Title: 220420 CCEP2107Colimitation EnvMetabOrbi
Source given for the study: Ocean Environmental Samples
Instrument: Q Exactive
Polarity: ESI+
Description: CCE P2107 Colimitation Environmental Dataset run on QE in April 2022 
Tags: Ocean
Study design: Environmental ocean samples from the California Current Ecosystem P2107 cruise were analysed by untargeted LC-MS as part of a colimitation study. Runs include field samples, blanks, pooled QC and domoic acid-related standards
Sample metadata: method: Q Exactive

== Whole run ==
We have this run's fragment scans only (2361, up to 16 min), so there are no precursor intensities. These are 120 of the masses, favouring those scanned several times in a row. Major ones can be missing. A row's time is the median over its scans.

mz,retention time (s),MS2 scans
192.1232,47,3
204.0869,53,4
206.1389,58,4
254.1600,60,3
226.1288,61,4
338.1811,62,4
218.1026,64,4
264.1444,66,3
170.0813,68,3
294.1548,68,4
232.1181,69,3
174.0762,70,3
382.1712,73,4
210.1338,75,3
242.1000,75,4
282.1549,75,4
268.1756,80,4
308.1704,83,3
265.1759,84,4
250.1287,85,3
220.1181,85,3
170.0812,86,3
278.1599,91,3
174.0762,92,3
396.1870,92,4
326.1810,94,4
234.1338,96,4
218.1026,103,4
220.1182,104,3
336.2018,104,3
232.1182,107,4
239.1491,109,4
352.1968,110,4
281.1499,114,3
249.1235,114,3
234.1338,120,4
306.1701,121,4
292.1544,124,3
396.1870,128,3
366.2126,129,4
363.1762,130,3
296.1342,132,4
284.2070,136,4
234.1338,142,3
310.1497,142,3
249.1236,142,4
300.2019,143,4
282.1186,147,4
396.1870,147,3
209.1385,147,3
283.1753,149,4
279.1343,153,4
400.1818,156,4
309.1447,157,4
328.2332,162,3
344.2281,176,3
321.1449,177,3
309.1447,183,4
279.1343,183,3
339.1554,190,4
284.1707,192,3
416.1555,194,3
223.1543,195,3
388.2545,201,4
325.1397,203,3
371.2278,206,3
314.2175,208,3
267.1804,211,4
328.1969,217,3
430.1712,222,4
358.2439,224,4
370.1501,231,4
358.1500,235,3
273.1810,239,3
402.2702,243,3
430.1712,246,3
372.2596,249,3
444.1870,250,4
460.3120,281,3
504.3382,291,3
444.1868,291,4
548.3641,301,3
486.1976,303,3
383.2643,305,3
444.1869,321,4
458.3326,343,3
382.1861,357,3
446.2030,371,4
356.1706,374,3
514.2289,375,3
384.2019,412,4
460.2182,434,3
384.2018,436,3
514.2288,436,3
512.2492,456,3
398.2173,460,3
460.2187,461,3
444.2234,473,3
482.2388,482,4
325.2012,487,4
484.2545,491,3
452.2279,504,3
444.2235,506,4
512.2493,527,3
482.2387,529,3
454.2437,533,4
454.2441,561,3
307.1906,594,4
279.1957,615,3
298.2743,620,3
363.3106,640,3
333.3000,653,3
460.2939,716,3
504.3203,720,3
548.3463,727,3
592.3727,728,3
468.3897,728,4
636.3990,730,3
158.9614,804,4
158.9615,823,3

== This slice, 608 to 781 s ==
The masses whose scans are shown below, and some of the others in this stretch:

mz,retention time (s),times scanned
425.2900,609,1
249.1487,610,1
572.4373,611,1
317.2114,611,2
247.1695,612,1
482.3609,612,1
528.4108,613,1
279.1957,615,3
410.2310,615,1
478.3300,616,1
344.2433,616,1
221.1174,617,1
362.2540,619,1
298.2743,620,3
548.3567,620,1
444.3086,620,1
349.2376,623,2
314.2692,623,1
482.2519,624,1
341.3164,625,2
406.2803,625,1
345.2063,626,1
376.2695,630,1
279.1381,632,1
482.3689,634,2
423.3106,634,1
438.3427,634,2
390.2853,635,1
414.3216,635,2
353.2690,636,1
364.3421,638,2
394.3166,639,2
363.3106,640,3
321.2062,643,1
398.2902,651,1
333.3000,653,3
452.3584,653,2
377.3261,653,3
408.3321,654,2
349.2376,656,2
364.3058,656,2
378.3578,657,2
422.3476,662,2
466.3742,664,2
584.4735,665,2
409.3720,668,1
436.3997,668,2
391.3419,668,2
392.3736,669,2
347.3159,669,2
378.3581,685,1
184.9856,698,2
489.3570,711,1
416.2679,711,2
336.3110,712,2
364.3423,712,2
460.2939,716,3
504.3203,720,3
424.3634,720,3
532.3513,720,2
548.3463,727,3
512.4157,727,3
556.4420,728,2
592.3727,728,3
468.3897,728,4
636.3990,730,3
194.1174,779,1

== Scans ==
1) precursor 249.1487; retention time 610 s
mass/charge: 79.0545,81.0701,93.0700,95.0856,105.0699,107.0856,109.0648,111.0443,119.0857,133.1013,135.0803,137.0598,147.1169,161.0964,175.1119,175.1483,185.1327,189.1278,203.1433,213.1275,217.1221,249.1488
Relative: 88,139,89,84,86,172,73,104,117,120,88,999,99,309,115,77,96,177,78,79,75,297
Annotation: Ion formula C15H21O3+; adduct and structure open.
Peak formulas, by exact mass: m/z 249.1488 C15H21O3+ (precursor); m/z 217.1221 C14H17O2+ (CH4O lost); m/z 213.1275 C15H17O+ (2 H2O lost); m/z 203.1433 C14H19O+ (CH2O2 lost); m/z 189.1278 C13H17O+ (C2H4O2 lost); m/z 185.1327 C14H17+ (CH2O2 + H2O lost); m/z 175.1483 C13H19+ (C2H2O3 lost); m/z 175.1119 C12H15O+ (C3H6O2 lost); m/z 161.0964 C11H13O+ (C4H8O2 lost); m/z 147.1169 C11H15+; m/z 137.0598 C8H9O2+; m/z 135.0803 C9H11O+; m/z 133.1013 C10H13+; m/z 119.0857 C9H11+; m/z 111.0443 C6H7O2+; m/z 109.0648 C7H9O+; m/z 107.0856 C8H11+; m/z 105.0699 C8H9+; m/z 95.0856 C7H11+; m/z 93.0700 C7H9+; m/z 81.0701 C6H9+; m/z 79.0545 C6H7+

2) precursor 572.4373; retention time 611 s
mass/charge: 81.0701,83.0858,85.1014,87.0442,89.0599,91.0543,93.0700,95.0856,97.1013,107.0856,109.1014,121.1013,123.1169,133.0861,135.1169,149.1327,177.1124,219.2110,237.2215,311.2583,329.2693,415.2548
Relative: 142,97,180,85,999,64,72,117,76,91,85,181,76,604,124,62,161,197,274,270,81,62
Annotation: Ion formula probably C28H62NO10+. The call may need more than this one scan.
Peak formulas, by exact mass: m/z 415.2548 C18H39O10+; m/z 311.2583 C19H35O3+; m/z 237.2215 C16H29O+; m/z 219.2110 C16H27+; m/z 177.1124 C8H17O4+; m/z 149.1327 C11H17+; m/z 135.1169 C10H15+; m/z 133.0861 C6H13O3+; m/z 123.1169 C9H15+; m/z 121.1013 C9H13+; m/z 109.1014 C8H13+; m/z 107.0856 C8H11+; m/z 97.1013 C7H13+; m/z 95.0856 C7H11+; m/z 93.0700 C7H9+; m/z 91.0543 C7H7+; m/z 89.0599 C4H9O2+; m/z 87.0442 C4H7O2+; m/z 85.1014 C6H13+; m/z 83.0858 C6H11+; m/z 81.0701 C6H9+
Chance of each structure for C28H58O10 [M+NH4]+: CCCCCCCCCCOCCOCCOCCOCCOCCOCCOCCOCCOCCO, p=41%; CC(C)CCCCCCCOCCOCCOCCOCCOCCOCCOCCOCCOCCO, p=3%; other, p=56%

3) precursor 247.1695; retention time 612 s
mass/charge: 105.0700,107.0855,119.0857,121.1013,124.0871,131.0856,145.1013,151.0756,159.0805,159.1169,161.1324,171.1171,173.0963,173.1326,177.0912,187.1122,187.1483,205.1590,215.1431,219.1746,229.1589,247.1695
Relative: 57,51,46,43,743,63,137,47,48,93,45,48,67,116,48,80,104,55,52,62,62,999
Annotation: Ion formula C16H23O2+; adduct and structure open.

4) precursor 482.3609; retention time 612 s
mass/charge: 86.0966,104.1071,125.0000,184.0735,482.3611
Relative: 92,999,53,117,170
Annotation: Likely the lipid LPC O-16:0 (C24H52NO6P, [M+H]+).
Peak formulas, by exact mass: m/z 482.3611 C24H53NO6P+ (precursor); m/z 184.0735 C5H15NO4P+; m/z 125.0000 C2H6O4P+; m/z 104.1071 C5H14NO+; m/z 86.0966 C5H12N+

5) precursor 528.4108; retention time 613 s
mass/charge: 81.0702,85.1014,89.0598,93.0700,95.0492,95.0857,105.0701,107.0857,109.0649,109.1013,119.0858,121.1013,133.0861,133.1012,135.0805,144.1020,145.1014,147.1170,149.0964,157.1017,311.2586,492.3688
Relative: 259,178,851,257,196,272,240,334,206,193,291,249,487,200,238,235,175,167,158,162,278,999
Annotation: Ion formula C26H58NO9+; adduct and structure open. Class: Organooxygen compounds. A better scan would help confirm this.
Peak formulas, by exact mass: m/z 157.1017 C12H13+; m/z 149.0964 C10H13O+; m/z 147.1170 C11H15+; m/z 145.1014 C11H13+; m/z 135.0805 C9H11O+; m/z 133.1012 C10H13+; m/z 133.0861 C6H13O3+; m/z 121.1013 C9H13+; m/z 119.0858 C9H11+; m/z 109.1013 C8H13+; m/z 109.0649 C7H9O+; m/z 107.0857 C8H11+; m/z 105.0701 C8H9+; m/z 95.0857 C7H11+; m/z 95.0492 C6H7O+; m/z 93.0700 C7H9+; m/z 89.0598 C4H9O2+; m/z 85.1014 C6H13+; m/z 81.0702 C6H9+

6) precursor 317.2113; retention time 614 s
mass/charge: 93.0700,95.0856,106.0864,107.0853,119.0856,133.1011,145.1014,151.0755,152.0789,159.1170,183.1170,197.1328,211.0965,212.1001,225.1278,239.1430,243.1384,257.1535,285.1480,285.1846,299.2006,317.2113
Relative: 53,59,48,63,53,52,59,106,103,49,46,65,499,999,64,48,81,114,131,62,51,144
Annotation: Ion formula C20H29O3+; adduct and structure open. Some main peaks are unassigned, so the spectrum may be mixed.

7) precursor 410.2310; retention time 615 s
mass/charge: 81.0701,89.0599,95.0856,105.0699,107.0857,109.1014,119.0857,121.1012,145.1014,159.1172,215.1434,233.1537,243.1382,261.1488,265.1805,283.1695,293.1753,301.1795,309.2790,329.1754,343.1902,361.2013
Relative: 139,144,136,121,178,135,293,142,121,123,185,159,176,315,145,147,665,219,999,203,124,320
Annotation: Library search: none. No confident formula. Low-mass fragments fit 159.1172 C12H15+, 145.1014 C11H13+, 121.1012 C9H13+, 119.0857 C9H11+, 109.1014 C8H13+, 107.0857 C8H11+, 105.0699 C8H9+, 95.0856 C7H11+, 89.0599 C4H9O2+, 81.0701 C6H9+.

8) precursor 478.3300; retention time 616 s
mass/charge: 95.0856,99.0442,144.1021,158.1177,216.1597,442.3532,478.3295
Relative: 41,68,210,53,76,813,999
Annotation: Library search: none. No confident formula. Precursor loses HCl to 442.3532. Low-mass fragments fit 158.1177 C8H16NO2+, 144.1021 C7H14NO2+, 99.0442 C5H7O2+, 95.0856 C7H11+.

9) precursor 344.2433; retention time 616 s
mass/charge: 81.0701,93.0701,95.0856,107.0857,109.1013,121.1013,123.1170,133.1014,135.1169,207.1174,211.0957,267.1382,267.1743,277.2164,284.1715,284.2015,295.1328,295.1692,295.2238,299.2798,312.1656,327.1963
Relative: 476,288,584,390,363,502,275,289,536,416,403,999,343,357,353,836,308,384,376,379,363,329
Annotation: Ion formula probably C18H34NO5+.

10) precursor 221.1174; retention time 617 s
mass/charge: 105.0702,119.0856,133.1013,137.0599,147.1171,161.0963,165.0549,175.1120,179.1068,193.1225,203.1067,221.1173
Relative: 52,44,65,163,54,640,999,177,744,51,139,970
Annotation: Ion formula C13H17O3+; adduct and structure open.
Peak formulas, by exact mass: m/z 221.1173 C13H17O3+ (precursor); m/z 203.1067 C13H15O2+ (H2O lost); m/z 193.1225 C12H17O2+ (CO lost); m/z 179.1068 C11H15O2+ (C2H2O lost); m/z 175.1120 C12H15O+ (CH2O2 lost); m/z 165.0549 C9H9O3+ (C4H8 lost); m/z 161.0963 C11H13O+ (C2H4O2 lost); m/z 147.1171 C11H15+ (C2H2O3 lost); m/z 137.0599 C8H9O2+ (C5H8O lost); m/z 133.1013 C10H13+ (C3H4O3 lost); m/z 119.0856 C9H11+; m/z 105.0702 C8H9+

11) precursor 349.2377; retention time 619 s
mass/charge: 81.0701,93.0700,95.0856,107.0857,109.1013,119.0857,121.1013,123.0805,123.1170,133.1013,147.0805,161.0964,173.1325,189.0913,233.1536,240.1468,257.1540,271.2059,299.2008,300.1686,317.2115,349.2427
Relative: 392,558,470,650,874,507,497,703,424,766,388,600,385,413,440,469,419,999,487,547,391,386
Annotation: C21H33O4+; most likely C21H32O4 as [M+H]+. No structure assigned.
Peak formulas, by exact mass: m/z 317.2115 C20H29O3+ (CH4O lost); m/z 299.2008 C20H27O2+; m/z 271.2059 C19H27O+ (C2H6O3 lost); m/z 233.1536 C15H21O2+; m/z 189.0913 C12H13O2+; m/z 173.1325 C13H17+; m/z 161.0964 C11H13O+; m/z 147.0805 C10H11O+; m/z 133.1013 C10H13+; m/z 123.1170 C9H15+; m/z 123.0805 C8H11O+; m/z 121.1013 C9H13+; m/z 119.0857 C9H11+; m/z 109.1013 C8H13+; m/z 107.0857 C8H11+; m/z 95.0856 C7H11+; m/z 93.0700 C7H9+; m/z 81.0701 C6H9+

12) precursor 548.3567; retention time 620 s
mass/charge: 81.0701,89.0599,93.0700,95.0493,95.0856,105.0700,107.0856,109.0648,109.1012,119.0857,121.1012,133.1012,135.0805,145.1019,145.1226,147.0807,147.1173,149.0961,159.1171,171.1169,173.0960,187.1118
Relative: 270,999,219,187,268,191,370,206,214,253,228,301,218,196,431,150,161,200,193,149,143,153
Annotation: C24H55NO10P+; most likely C24H51O10P as [M+NH4]+. No structure assigned. A better scan would help confirm this.
Peak formulas, by exact mass: m/z 187.1118 C13H15O+; m/z 173.0960 C12H13O+; m/z 171.1169 C13H15+; m/z 159.1171 C12H15+; m/z 149.0961 C10H13O+; m/z 147.1173 C11H15+; m/z 147.0807 C10H11O+; m/z 145.1226 C8H17O2+; m/z 145.1019 C11H13+; m/z 135.0805 C9H11O+; m/z 133.1012 C10H13+; m/z 121.1012 C9H13+; m/z 119.0857 C9H11+; m/z 109.1012 C8H13+; m/z 109.0648 C7H9O+; m/z 107.0856 C8H11+; m/z 105.0700 C8H9+; m/z 95.0856 C7H11+; m/z 95.0493 C6H7O+; m/z 93.0700 C7H9+; m/z 89.0599 C4H9O2+; m/z 81.0701 C6H9+
Chance of each structure for C24H51O10P [M+NH4]+: tris[2-(2-butoxyethoxy)ethyl] phosphate, CCCCOCCOCCOP(=O)(OCCOCCOCCCC)OCCOCCOCCCC, p=21%; other, p=79%

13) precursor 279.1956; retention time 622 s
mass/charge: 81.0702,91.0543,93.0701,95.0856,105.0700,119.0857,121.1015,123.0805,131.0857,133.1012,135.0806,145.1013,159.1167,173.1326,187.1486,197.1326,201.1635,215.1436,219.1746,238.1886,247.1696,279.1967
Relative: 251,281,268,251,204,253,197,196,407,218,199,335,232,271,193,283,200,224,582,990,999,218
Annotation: Ion formula C17H27O3+; adduct and structure open.
Peak formulas, by exact mass: m/z 279.1967 C17H27O3+ (precursor); m/z 247.1696 C16H23O2+ (CH4O lost); m/z 219.1746 C15H23O+ (C2H4O2 lost); m/z 215.1436 C15H19O+; m/z 201.1635 C15H21+ (C2H6O3 lost); m/z 197.1326 C15H17+; m/z 187.1486 C14H19+ (C3H8O3 lost); m/z 173.1326 C13H17+; m/z 159.1167 C12H15+; m/z 145.1013 C11H13+; m/z 135.0806 C9H11O+; m/z 133.1012 C10H13+; m/z 131.0857 C10H11+; m/z 123.0805 C8H11O+; m/z 121.1015 C9H13+; m/z 119.0857 C9H11+; m/z 105.0700 C8H9+; m/z 95.0856 C7H11+; m/z 93.0701 C7H9+; m/z 91.0543 C7H7+; m/z 81.0702 C6H9+

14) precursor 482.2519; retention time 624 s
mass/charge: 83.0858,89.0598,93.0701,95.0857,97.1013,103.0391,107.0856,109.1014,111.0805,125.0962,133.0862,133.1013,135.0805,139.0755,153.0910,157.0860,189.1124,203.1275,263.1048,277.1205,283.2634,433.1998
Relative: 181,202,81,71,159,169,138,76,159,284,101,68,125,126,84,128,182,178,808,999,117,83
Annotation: Ion formula probably C22H41ClNO8+.
Peak formulas, by exact mass: m/z 433.1998 C21H34ClO7+; m/z 283.2634 C18H35O2+; m/z 277.1205 C13H22ClO4+; m/z 263.1048 C12H20ClO4+; m/z 203.1275 C10H19O4+; m/z 189.1124 C9H17O4+; m/z 157.0860 C8H13O3+; m/z 153.0910 C9H13O2+; m/z 139.0755 C8H11O2+; m/z 135.0805 C9H11O+; m/z 133.1013 C10H13+; m/z 133.0862 C6H13O3+; m/z 125.0962 C8H13O+; m/z 111.0805 C7H11O+; m/z 109.1014 C8H13+; m/z 107.0856 C8H11+; m/z 103.0391 C4H7O3+; m/z 97.1013 C7H13+; m/z 95.0857 C7H11+; m/z 93.0701 C7H9+; m/z 89.0598 C4H9O2+; m/z 83.0858 C6H11+

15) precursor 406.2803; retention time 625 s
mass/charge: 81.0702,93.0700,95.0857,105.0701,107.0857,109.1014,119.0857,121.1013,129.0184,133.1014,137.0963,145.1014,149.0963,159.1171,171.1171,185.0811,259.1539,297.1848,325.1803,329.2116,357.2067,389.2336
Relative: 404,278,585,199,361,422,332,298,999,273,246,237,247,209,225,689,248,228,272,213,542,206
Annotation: Ion formula probably C20H40NO7+.
Peak formulas, by exact mass: m/z 259.1539 C13H23O5+; m/z 185.0811 C9H13O4+; m/z 171.1171 C13H15+; m/z 159.1171 C12H15+; m/z 149.0963 C10H13O+; m/z 145.1014 C11H13+; m/z 137.0963 C9H13O+; m/z 133.1014 C10H13+; m/z 129.0184 C5H5O4+; m/z 121.1013 C9H13+; m/z 119.0857 C9H11+; m/z 109.1014 C8H13+; m/z 107.0857 C8H11+; m/z 105.0701 C8H9+; m/z 95.0857 C7H11+; m/z 93.0700 C7H9+; m/z 81.0702 C6H9+

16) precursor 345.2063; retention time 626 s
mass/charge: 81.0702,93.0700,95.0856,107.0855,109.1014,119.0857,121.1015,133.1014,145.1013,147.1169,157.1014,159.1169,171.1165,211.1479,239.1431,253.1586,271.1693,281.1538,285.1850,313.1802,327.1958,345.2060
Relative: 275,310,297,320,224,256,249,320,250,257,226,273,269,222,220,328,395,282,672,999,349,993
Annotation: Ion formula C21H29O4+; adduct and structure open.
Peak formulas, by exact mass: m/z 345.2060 C21H29O4+ (precursor); m/z 327.1958 C21H27O3+ (H2O lost); m/z 313.1802 C20H25O3+ (CH4O lost); m/z 285.1850 C19H25O2+ (C2H4O2 lost); m/z 281.1538 C19H21O2+; m/z 271.1693 C18H23O2+ (C3H6O2 lost); m/z 253.1586 C18H21O+ (C3H8O3 lost); m/z 239.1431 C17H19O+; m/z 211.1479 C16H19+; m/z 171.1165 C13H15+; m/z 159.1169 C12H15+; m/z 157.1014 C12H13+; m/z 147.1169 C11H15+; m/z 145.1013 C11H13+; m/z 133.1014 C10H13+; m/z 121.1015 C9H13+; m/z 119.0857 C9H11+; m/z 109.1014 C8H13+; m/z 107.0855 C8H11+; m/z 95.0856 C7H11+; m/z 93.0700 C7H9+; m/z 81.0702 C6H9+

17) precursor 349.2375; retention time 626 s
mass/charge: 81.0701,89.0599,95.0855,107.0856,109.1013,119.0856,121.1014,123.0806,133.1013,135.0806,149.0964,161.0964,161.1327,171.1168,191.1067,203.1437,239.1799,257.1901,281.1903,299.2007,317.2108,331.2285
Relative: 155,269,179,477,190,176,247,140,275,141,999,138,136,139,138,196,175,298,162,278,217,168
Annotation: C21H33O4+; most likely C21H32O4 as [M+H]+. No structure assigned.
Peak formulas, by exact mass: m/z 317.2108 C20H29O3+ (CH4O lost); m/z 299.2007 C20H27O2+; m/z 281.1903 C20H25O+; m/z 257.1901 C18H25O+ (C3H8O3 lost); m/z 239.1799 C18H23+; m/z 203.1437 C14H19O+; m/z 191.1067 C12H15O2+; m/z 171.1168 C13H15+; m/z 161.1327 C12H17+; m/z 161.0964 C11H13O+; m/z 149.0964 C10H13O+; m/z 135.0806 C9H11O+; m/z 133.1013 C10H13+; m/z 123.0806 C8H11O+; m/z 121.1014 C9H13+; m/z 119.0856 C9H11+; m/z 109.1013 C8H13+; m/z 107.0856 C8H11+; m/z 95.0855 C7H11+; m/z 81.0701 C6H9+

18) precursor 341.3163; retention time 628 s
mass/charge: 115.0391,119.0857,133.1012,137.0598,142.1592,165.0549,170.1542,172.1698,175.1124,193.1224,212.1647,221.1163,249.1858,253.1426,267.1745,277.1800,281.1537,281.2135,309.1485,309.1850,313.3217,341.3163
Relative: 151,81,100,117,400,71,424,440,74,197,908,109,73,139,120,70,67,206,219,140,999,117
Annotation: C20H41N2O2+; most likely C20H40N2O2 as [M+H]+. No structure assigned.
Peak formulas, by exact mass: m/z 341.3163 C20H41N2O2+ (precursor); m/z 313.3217 C19H41N2O+ (CO lost); m/z 212.1647 C12H22NO2+; m/z 175.1124 C12H15O+; m/z 172.1698 C10H22NO+; m/z 170.1542 C10H20NO+; m/z 142.1592 C9H20N+; m/z 137.0598 C8H9O2+; m/z 133.1012 C10H13+; m/z 119.0857 C9H11+

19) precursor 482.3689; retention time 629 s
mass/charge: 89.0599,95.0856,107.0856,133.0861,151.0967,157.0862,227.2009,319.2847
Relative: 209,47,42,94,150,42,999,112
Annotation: Tentatively CCCCCCCCCCCC(=O)OCCOCCOCCOCCOCCOCCO or a related isomer (C24H48O8, [M+NH4]+).
Peak formulas, by exact mass: m/z 319.2847 C18H39O4+; m/z 227.2009 C14H27O2+; m/z 157.0862 C8H13O3+; m/z 151.0967 C6H15O4+; m/z 133.0861 C6H13O3+; m/z 107.0856 C8H11+; m/z 95.0856 C7H11+; m/z 89.0599 C4H9O2+

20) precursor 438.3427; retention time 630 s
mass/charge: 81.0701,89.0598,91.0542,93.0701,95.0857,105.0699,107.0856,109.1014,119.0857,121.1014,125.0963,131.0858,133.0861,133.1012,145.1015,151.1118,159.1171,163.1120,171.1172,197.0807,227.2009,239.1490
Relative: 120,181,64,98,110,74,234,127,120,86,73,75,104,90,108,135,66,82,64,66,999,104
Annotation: Tentatively CCCCCCCCCCCC(=O)OCCOCCOCCOCCOCCO or a related isomer (C22H44O7, [M+NH4]+).
Peak formulas, by exact mass: m/z 239.1490 C10H23O6+; m/z 227.2009 C14H27O2+; m/z 197.0807 C10H13O4+; m/z 171.1172 C13H15+; m/z 163.1120 C11H15O+; m/z 159.1171 C12H15+; m/z 151.1118 C10H15O+; m/z 145.1015 C11H13+; m/z 133.1012 C10H13+; m/z 133.0861 C6H13O3+; m/z 131.0858 C10H11+; m/z 125.0963 C8H13O+; m/z 121.1014 C9H13+; m/z 119.0857 C9H11+; m/z 109.1014 C8H13+; m/z 107.0856 C8H11+; m/z 105.0699 C8H9+; m/z 95.0857 C7H11+; m/z 93.0701 C7H9+; m/z 91.0542 C7H7+; m/z 89.0598 C4H9O2+; m/z 81.0701 C6H9+
Chance of each structure for C22H44O7 [M+NH4]+: CCCCCCCCCCCC(=O)OCCOCCOCCOCCOCCO, p=39%; other, p=61%

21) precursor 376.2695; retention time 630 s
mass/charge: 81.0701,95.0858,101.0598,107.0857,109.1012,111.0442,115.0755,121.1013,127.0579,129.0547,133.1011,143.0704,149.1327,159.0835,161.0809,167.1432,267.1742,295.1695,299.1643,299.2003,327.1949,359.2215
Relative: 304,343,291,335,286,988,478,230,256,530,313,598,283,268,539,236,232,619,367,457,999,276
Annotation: C19H38NO6+; most likely C19H34O6 as [M+NH4]+. No structure assigned. A better scan would help confirm this.
Peak formulas, by exact mass: m/z 167.1432 C11H19O+; m/z 161.0809 C7H13O4+; m/z 149.1327 C11H17+; m/z 143.0704 C7H11O3+; m/z 133.1011 C10H13+; m/z 129.0547 C6H9O3+; m/z 121.1013 C9H13+; m/z 115.0755 C6H11O2+; m/z 111.0442 C6H7O2+; m/z 109.1012 C8H13+; m/z 107.0857 C8H11+; m/z 101.0598 C5H9O2+; m/z 95.0858 C7H11+; m/z 81.0701 C6H9+

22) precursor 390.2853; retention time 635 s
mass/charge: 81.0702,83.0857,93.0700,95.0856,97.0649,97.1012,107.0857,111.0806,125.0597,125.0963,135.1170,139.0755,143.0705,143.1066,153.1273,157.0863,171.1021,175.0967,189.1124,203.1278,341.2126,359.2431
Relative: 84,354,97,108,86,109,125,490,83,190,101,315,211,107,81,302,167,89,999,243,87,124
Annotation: C20H40NO6+; most likely C20H36O6 as [M+NH4]+. No structure assigned.
Peak formulas, by exact mass: m/z 359.2431 C19H35O6+ (CH5N lost); m/z 203.1278 C10H19O4+; m/z 189.1124 C9H17O4+; m/z 175.0967 C8H15O4+; m/z 171.1021 C9H15O3+; m/z 157.0863 C8H13O3+; m/z 153.1273 C10H17O+; m/z 143.1066 C8H15O2+; m/z 143.0705 C7H11O3+; m/z 139.0755 C8H11O2+; m/z 135.1170 C10H15+; m/z 125.0963 C8H13O+; m/z 125.0597 C7H9O2+; m/z 111.0806 C7H11O+; m/z 107.0857 C8H11+; m/z 97.1012 C7H13+; m/z 97.0649 C6H9O+; m/z 95.0856 C7H11+; m/z 93.0700 C7H9+; m/z 83.0857 C6H11+; m/z 81.0702 C6H9+

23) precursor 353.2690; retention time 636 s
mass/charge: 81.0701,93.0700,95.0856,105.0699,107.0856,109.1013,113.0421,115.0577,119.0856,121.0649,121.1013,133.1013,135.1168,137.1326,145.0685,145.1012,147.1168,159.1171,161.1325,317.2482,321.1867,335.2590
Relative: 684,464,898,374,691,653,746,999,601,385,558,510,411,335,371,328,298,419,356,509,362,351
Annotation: C21H37O4+; most likely C21H36O4 as [M+H]+. No structure assigned.
Peak formulas, by exact mass: m/z 335.2590 C21H35O3+ (H2O lost); m/z 317.2482 C21H33O2+ (2 H2O lost); m/z 161.1325 C12H17+; m/z 159.1171 C12H15+; m/z 147.1168 C11H15+; m/z 145.1012 C11H13+; m/z 137.1326 C10H17+; m/z 135.1168 C10H15+; m/z 133.1013 C10H13+; m/z 121.1013 C9H13+; m/z 121.0649 C8H9O+; m/z 119.0856 C9H11+; m/z 109.1013 C8H13+; m/z 107.0856 C8H11+; m/z 105.0699 C8H9+; m/z 95.0856 C7H11+; m/z 93.0700 C7H9+; m/z 81.0701 C6H9+

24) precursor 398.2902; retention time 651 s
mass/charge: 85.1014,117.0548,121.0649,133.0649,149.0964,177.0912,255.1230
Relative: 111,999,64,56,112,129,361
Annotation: C22H40NO5+; most likely C22H36O5 as [M+NH4]+. No structure assigned. Class: Phenol ethers.
Peak formulas, by exact mass: m/z 255.1230 C13H19O5+; m/z 177.0912 C11H13O2+; m/z 149.0964 C10H13O+; m/z 133.0649 C9H9O+; m/z 121.0649 C8H9O+; m/z 117.0548 C5H9O3+; m/z 85.1014 C6H13+

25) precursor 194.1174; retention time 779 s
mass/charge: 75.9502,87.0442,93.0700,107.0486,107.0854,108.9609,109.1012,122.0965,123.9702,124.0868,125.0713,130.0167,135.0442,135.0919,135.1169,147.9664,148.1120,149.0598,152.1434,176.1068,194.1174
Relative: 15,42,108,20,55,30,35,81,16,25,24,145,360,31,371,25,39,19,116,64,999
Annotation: Ion formula C11H16NO2+; adduct and structure open.
Peak formulas, by exact mass: m/z 194.1174 C11H16NO2+ (precursor); m/z 176.1068 C11H14NO+ (H2O lost); m/z 149.0598 C9H9O2+ (C2H7N lost); m/z 148.1120 C10H14N+ (CH2O2 lost); m/z 135.1169 C10H15+ (CHNO2 lost); m/z 135.0442 C8H7O2+ (C3H9N lost); m/z 122.0965 C8H12N+ (C3H4O2 lost); m/z 109.1012 C8H13+ (C3H3NO2 lost); m/z 107.0854 C8H11+ (C3H5NO2 lost); m/z 107.0486 C7H7O+ (C4H9NO lost); m/z 93.0700 C7H9+; m/z 87.0442 C4H7O2+

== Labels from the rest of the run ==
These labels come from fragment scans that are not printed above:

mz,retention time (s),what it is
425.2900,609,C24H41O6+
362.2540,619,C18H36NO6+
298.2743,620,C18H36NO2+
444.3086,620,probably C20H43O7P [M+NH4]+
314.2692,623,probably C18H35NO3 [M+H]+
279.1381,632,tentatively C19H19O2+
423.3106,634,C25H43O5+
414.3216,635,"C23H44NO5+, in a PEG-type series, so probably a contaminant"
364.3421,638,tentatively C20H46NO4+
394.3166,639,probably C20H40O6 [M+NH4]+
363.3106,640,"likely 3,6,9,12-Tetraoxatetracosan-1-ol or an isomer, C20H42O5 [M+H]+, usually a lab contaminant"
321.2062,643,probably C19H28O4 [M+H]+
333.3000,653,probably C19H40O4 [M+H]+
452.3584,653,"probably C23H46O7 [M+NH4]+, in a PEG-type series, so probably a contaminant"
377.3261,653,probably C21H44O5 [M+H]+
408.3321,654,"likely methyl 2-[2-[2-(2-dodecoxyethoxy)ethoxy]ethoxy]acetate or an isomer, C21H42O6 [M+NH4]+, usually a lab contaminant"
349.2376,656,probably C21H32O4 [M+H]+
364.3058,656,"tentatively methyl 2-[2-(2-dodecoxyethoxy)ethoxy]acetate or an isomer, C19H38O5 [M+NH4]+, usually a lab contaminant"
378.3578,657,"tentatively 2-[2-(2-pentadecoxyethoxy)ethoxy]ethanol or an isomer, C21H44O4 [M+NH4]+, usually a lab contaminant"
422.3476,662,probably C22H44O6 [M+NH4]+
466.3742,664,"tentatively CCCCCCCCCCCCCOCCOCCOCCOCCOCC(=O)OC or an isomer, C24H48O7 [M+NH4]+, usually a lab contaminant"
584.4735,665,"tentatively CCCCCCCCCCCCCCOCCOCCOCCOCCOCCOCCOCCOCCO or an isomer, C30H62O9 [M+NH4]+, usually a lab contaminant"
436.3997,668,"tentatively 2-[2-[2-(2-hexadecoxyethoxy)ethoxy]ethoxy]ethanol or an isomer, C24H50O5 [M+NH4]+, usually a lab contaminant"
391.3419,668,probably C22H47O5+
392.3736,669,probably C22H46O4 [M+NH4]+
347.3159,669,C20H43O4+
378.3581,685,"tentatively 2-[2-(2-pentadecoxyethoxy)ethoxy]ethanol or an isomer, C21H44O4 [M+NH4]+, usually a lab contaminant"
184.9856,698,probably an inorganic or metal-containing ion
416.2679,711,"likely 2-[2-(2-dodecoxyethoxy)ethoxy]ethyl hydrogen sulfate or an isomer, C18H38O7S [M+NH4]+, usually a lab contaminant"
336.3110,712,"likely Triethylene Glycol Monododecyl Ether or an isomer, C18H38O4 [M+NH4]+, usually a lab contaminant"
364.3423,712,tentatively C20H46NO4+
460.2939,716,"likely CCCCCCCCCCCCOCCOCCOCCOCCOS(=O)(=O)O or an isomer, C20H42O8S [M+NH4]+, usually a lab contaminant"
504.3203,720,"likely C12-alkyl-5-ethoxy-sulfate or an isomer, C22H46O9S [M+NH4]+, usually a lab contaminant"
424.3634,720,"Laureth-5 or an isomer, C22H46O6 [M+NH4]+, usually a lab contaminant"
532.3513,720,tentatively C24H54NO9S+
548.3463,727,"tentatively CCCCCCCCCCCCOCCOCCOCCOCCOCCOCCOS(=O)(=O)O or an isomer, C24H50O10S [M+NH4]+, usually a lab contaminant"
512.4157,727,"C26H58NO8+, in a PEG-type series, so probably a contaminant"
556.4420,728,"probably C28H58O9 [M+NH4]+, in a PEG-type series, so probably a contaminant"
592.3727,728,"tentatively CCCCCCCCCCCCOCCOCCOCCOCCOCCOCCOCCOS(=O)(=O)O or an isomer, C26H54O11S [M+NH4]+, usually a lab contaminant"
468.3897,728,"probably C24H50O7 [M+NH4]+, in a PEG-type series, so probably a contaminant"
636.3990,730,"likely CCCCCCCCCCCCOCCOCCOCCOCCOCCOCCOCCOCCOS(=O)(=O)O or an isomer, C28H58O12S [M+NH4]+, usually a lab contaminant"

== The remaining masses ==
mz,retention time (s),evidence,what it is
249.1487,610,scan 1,C15H21O3+
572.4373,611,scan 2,tentatively C28H62NO10+
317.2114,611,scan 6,probably C20H29O3+ (the spectrum may be mixed)
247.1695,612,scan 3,probably C16H23O2+
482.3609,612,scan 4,"likely LPC O-16:0, C24H52NO6P [M+H]+"
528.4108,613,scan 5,probably C26H58NO9+
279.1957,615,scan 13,C17H27O3+
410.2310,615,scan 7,unknown
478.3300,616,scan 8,unknown
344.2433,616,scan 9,tentatively C18H34NO5+
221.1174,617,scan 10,C13H17O3+
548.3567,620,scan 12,probably C24H51O10P [M+NH4]+
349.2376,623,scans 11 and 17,probably C21H32O4 [M+H]+
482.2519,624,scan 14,tentatively C22H41ClNO8+
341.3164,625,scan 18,probably C20H40N2O2 [M+H]+
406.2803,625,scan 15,tentatively C20H40NO7+
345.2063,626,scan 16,C21H29O4+
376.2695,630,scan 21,probably C19H34O6 [M+NH4]+
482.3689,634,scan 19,"tentatively CCCCCCCCCCCC(=O)OCCOCCOCCOCCOCCOCCO or an isomer, C24H48O8 [M+NH4]+, usually a lab contaminant"
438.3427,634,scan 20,"tentatively CCCCCCCCCCCC(=O)OCCOCCOCCOCCOCCO or an isomer, C22H44O7 [M+NH4]+, usually a lab contaminant"
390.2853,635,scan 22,probably C20H36O6 [M+NH4]+
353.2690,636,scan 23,probably C21H36O4 [M+H]+
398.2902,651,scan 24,probably C22H36O5 [M+NH4]+
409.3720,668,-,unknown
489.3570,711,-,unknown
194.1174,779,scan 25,C11H16NO2+